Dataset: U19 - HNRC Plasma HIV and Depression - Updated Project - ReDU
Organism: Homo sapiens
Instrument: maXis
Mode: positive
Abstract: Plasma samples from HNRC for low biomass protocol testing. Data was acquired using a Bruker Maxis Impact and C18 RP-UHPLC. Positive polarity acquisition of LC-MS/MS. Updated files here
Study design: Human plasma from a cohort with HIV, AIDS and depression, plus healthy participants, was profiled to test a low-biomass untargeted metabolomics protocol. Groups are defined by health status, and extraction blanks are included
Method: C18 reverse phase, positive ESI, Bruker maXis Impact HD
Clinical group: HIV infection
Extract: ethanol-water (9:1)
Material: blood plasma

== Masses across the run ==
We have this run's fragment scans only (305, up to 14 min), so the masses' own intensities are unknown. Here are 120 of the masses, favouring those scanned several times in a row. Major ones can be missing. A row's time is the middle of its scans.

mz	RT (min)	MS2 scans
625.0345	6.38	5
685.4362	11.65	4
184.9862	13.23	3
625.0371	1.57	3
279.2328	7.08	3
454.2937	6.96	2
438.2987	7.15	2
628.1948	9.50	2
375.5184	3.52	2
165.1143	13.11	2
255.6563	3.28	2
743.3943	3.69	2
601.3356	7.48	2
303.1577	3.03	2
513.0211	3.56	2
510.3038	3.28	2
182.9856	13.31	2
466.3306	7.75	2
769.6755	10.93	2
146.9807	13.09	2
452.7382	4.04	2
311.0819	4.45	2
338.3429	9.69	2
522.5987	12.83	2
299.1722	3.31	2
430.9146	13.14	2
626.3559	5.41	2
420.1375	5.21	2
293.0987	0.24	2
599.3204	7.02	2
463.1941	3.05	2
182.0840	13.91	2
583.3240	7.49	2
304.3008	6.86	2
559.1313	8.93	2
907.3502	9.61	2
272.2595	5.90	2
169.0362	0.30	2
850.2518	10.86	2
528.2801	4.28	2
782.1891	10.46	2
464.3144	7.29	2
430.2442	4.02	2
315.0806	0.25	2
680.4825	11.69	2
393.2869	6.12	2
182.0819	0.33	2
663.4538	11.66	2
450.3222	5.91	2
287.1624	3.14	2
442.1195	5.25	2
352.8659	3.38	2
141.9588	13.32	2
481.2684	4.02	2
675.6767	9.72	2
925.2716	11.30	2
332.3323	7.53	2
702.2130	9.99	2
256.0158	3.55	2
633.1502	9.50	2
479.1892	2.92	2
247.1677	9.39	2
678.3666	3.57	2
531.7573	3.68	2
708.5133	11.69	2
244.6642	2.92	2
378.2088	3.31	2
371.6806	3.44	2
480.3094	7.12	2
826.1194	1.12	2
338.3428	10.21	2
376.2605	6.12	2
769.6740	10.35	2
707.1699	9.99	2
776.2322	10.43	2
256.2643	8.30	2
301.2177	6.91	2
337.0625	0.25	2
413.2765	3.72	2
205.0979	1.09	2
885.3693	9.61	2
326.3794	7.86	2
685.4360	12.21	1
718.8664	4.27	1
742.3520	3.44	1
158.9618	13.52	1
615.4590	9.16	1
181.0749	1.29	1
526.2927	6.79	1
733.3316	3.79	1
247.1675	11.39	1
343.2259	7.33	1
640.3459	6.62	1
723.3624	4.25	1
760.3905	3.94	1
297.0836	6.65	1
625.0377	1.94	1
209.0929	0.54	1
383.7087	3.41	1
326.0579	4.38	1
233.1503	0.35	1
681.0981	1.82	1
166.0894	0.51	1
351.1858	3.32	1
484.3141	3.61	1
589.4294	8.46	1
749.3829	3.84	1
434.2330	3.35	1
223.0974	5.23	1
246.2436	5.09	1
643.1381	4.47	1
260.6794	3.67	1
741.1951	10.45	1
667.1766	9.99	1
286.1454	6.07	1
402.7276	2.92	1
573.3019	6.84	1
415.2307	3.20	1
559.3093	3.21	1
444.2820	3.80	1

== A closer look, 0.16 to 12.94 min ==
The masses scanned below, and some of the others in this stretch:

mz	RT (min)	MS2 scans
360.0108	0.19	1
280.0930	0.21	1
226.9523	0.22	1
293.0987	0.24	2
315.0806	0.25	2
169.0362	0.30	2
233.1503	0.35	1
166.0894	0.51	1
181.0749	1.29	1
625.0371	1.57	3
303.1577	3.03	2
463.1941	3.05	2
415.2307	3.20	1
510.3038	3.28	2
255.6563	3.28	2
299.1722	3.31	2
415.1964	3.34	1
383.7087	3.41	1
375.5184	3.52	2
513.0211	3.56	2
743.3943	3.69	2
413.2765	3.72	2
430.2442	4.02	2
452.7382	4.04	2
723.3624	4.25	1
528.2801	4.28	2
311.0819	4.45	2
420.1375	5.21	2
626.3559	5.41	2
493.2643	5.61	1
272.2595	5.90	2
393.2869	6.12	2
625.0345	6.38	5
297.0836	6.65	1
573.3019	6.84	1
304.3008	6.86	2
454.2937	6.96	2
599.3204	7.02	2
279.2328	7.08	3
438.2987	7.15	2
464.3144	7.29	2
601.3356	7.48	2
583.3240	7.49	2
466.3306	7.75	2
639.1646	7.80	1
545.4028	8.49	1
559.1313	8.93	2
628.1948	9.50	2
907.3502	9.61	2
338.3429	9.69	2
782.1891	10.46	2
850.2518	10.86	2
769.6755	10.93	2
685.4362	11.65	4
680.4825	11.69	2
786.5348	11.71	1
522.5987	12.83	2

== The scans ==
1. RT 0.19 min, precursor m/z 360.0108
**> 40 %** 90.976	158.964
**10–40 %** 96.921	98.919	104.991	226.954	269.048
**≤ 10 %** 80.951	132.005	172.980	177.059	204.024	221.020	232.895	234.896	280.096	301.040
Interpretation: Likely inorganic or metal-containing ion. (p = 0.80)

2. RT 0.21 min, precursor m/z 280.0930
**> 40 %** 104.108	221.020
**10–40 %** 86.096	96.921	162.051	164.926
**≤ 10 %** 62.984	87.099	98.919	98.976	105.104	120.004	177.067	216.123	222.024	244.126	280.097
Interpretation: Likely Glycero-3-phosphocholine, C[N+](C)(C)CCOP(=O)([O-])OCC(O)CO (C8H20NO6P, [M+Na]+). (p = 0.84).
Fragment ions:
- m/z 221.020 C5H11NaO6P+ loss of C3H9N
- m/z 104.108 C5H14NO+ choline
- m/z 86.096 C5H12N+ loss of C3H8NaO6P
Possible structures for C8H20NO6P [M+Na]+ (probability):
- Glycero-3-phosphocholine, C[N+](C)(C)CCOP(=O)([O-])OCC(O)CO: 0.84
- beta-glycerylphosphocholine, C[N+](C)(C)CCOP(=O)([O-])OC(CO)CO: 0.03
- not listed: 0.13

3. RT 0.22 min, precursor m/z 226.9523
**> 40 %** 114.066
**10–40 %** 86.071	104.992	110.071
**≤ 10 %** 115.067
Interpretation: No confident formula. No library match.

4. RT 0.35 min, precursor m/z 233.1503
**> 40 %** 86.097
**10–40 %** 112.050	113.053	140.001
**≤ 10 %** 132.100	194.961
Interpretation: Ion C10H21N2O4+, likely [M+H]+ of C10H20N2O4; structure open. (p = 0.74).
Fragment ions:
- m/z 86.097 C5H12N+ loss of C5H9NO4

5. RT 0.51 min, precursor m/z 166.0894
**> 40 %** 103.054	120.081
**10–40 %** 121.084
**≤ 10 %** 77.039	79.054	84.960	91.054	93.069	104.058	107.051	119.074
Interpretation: No confident formula. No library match.

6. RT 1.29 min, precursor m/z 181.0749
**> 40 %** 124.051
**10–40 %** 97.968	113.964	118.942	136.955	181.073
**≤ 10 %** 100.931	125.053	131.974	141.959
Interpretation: Ion C7H9N4O2+, likely [M+H]+ of C7H8N4O2; structure open. (p = 0.85).
Fragment ions:
- m/z 181.073 C7H9N4O2+ (precursor)
- m/z 124.051 C5H6N3O+ loss of C2H3NO
Possible structures for C7H8N4O2 [M+H]+ (probability):
- Theophylline, Cn1c(=O)c2[nH]cnc2n(C)c1=O: 0.26
- Paraxanthine, Cn1c(O)nc2ncn(C)c2c1=O: 0.20
- not listed: 0.54

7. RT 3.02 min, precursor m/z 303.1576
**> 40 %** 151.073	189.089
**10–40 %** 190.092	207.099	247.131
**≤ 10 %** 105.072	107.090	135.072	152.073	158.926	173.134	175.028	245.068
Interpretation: Ion C14H19N6O2+, likely [M+H]+ of C14H18N6O2; structure open. (p = 0.79).
Fragment ions:
- m/z 247.131 C11H15N6O+ loss of C3H4O
- m/z 207.099 C8H11N6O+ loss of C6H8O
- m/z 189.089 C8H9N6+ loss of C6H10O2

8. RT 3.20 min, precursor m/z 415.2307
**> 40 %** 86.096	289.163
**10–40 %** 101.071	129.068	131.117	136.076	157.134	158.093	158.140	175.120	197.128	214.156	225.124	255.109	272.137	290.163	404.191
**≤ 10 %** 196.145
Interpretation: Fragments with one fitting formula: 157.134 C8H17N2O+, 136.076 C8H10NO+, 101.071 C4H9N2O+, 86.096 C5H12N+. Commonly read as 86.096 (leucine or isoleucine immonium), though other structures fit. No confident formula. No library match.

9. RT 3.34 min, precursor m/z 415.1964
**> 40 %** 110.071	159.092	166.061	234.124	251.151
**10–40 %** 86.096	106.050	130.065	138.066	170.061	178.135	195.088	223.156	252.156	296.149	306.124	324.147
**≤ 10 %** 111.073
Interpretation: Fragments with one fitting formula: 159.092 C10H11N2+, 138.066 C6H8N3O+, 130.065 C9H8N+, 110.071 C5H8N3+, 106.050 C3H8NO3+, 86.096 C5H12N+. Commonly read as 159.092 (tryptophan immonium), 130.065 (indole methylene), 110.071 (histidine immonium), though other structures fit. No confident formula. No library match.

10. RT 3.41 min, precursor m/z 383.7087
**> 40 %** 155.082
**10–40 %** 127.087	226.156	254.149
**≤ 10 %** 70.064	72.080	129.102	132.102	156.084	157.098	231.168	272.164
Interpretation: Fragments with one fitting formula: 127.087 C6H11N2O+, 72.080 C4H10N+. No confident formula. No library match.

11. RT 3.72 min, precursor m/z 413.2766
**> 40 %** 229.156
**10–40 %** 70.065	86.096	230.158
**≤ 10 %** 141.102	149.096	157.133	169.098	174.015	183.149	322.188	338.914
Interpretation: Ion C20H37N4O5+, likely [M+H]+ of C20H36N4O5; structure open.

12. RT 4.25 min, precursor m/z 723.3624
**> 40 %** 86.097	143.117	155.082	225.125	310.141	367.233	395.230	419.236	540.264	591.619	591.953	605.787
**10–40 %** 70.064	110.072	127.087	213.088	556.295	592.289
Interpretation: Fragments with one fitting formula: 127.087 C6H11N2O+, 86.097 C5H12N+, 70.064 C4H8N+. Commonly read as 86.097 (leucine or isoleucine immonium), 70.064 (proline immonium), though other structures fit. No confident formula. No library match.

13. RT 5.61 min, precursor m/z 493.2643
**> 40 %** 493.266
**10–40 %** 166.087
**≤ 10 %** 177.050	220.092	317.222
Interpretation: Tentatively Lurasidone, O=C1C2C3CCC(C3)C2C(=O)N1CC1CCCCC1CN1CCN(c2nsc3ccccc23)CC1 (C28H36N4O2S, [M+H]+). (p = 0.68).
Fragment ions:
- m/z 493.266 C28H37N4O2S+ (precursor)
- m/z 317.222 C19H29N2O2+ loss of C9H8N2S
- m/z 166.087 C9H12NO2+
Possible structures for C28H36N4O2S [M+H]+ (probability):
- Lurasidone, O=C1C2C3CCC(C3)C2C(=O)N1CC1CCCCC1CN1CCN(c2nsc3ccccc23)CC1: 0.68
- O=C1C2C3CCC(C3)C2C(=O)N1CC1CCCCC1CN1CCN(c2snc3ccccc23)CC1: 0.10
- not listed: 0.22

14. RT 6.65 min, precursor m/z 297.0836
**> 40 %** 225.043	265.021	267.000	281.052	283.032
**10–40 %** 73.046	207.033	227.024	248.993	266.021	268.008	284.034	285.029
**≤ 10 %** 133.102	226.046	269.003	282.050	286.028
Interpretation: Fragments with one fitting formula: 133.102 C10H13+. No confident formula. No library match.

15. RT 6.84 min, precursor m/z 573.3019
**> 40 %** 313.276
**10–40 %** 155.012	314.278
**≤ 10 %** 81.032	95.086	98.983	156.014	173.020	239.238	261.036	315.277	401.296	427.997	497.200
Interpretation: Best ion formula, uncertain: C25H50O12P+. A better scan would help confirm this. (p = 0.52).
Fragment ions:
- m/z 313.276 C19H37O3+
- m/z 98.983 H4O4P+

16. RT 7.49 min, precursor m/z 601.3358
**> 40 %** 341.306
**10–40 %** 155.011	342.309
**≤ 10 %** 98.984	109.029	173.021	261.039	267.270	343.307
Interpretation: Probably LPI 18:0, C27H53O12P, as [M+H]+. (p = 0.78).
Fragment ions:
- m/z 341.306 C21H41O3+
- m/z 155.011 C3H8O5P+
- m/z 98.984 H4O4P+

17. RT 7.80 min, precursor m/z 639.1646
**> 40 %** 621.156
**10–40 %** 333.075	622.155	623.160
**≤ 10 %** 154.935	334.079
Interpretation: Candidate ion formulas, none certain: C39H27O9+, score 0.58. The first would be C39H26O9 as [M+H]+. Under C39H27O9+: fragment formulas: 621.156 C39H25O8+, 333.075 C20H13O5+. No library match.

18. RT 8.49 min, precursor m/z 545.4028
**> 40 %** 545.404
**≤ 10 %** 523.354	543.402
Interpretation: Best ion formula, uncertain: C28H58NaO8+. Another ion of the same compound would help confirm this.

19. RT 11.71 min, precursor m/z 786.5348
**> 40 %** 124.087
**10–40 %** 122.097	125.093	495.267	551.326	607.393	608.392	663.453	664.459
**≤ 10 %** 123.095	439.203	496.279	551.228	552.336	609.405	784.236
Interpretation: Fragments with one fitting formula: 124.087 C6H10N3+, 122.097 C8H12N+. No confident formula. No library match.

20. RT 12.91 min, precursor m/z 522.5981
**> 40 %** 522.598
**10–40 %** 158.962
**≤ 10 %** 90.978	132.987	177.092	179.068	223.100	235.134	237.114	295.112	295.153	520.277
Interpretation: Best ion formula, uncertain: C36H76N+.

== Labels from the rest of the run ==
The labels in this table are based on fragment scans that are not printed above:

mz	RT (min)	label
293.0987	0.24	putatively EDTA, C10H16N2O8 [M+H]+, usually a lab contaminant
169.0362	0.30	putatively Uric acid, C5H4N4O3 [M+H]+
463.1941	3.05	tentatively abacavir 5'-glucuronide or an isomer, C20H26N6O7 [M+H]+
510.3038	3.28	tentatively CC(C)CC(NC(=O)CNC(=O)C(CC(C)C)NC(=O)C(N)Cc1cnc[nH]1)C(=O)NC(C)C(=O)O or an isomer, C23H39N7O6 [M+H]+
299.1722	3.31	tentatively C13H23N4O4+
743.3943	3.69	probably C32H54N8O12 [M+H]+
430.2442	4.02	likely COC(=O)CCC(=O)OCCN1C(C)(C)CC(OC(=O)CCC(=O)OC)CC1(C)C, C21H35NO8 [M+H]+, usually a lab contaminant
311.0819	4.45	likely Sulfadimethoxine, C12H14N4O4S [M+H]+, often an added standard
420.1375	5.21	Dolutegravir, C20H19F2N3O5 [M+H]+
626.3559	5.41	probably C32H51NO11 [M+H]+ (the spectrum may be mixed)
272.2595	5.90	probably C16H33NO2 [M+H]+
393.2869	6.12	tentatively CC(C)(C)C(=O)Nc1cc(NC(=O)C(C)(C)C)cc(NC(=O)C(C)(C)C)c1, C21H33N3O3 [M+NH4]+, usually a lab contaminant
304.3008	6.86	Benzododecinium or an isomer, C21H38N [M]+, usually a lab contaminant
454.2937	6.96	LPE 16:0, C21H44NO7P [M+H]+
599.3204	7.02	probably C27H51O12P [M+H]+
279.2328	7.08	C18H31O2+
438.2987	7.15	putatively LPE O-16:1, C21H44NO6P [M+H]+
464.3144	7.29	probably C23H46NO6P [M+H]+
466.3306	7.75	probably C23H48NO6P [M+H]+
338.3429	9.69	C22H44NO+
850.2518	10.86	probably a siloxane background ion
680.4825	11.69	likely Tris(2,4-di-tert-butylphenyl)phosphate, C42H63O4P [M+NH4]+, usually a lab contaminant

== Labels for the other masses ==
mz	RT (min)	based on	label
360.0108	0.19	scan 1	probably an inorganic or metal-containing ion
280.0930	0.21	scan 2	likely Glycero-3-phosphocholine, C8H20NO6P [M+Na]+
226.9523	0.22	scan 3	unknown
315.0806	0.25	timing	probably [M+Na]+ of the molecule that gives 293.0987 (putatively EDTA), usually a lab contaminant
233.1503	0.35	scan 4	probably C10H20N2O4 [M+H]+
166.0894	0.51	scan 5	unknown
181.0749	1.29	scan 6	probably C7H8N4O2 [M+H]+
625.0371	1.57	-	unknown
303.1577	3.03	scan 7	probably C14H18N6O2 [M+H]+
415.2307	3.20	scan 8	unknown
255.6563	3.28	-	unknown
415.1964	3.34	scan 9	unknown
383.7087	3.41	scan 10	unknown
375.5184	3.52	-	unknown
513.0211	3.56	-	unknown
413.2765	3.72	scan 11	probably C20H36N4O5 [M+H]+
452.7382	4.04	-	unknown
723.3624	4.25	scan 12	unknown
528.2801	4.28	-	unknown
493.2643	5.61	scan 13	tentatively Lurasidone, C28H36N4O2S [M+H]+
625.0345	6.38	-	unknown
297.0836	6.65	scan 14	unknown
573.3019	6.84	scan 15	tentatively C25H50O12P+
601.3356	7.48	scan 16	likely LPI 18:0, C27H53O12P [M+H]+
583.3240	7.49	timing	probably [M+H-H2O]+ of the molecule that gives 601.3356 (likely LPI 18:0)
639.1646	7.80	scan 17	unknown
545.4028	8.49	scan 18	tentatively C28H58NaO8+
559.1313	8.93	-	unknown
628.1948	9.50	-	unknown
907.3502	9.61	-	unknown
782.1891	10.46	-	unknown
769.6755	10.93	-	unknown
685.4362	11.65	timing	probably [M+Na]+ of the molecule that gives 680.4825 (likely Tris(2,4-di-tert-butylphenyl)phosphate), usually a lab contaminant
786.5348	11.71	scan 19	unknown
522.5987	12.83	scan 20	tentatively C36H76N+

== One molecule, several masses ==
- At 0.24 min, 2 masses probably come from one molecule, putatively EDTA (C10H16N2O8), usually a lab contaminant: 293.0987 [M+H]+ and 315.0806 [M+Na]+.
- At 7.48 min, 2 masses probably come from one molecule, likely LPI 18:0 (C27H53O12P): 601.3356 [M+H]+ and 583.3240 [M+H-H2O]+.
- At 11.69 min, 2 masses probably come from one molecule, likely Tris(2,4-di-tert-butylphenyl)phosphate (C42H63O4P), usually a lab contaminant: 680.4825 [M+NH4]+ and 685.4362 [M+Na]+.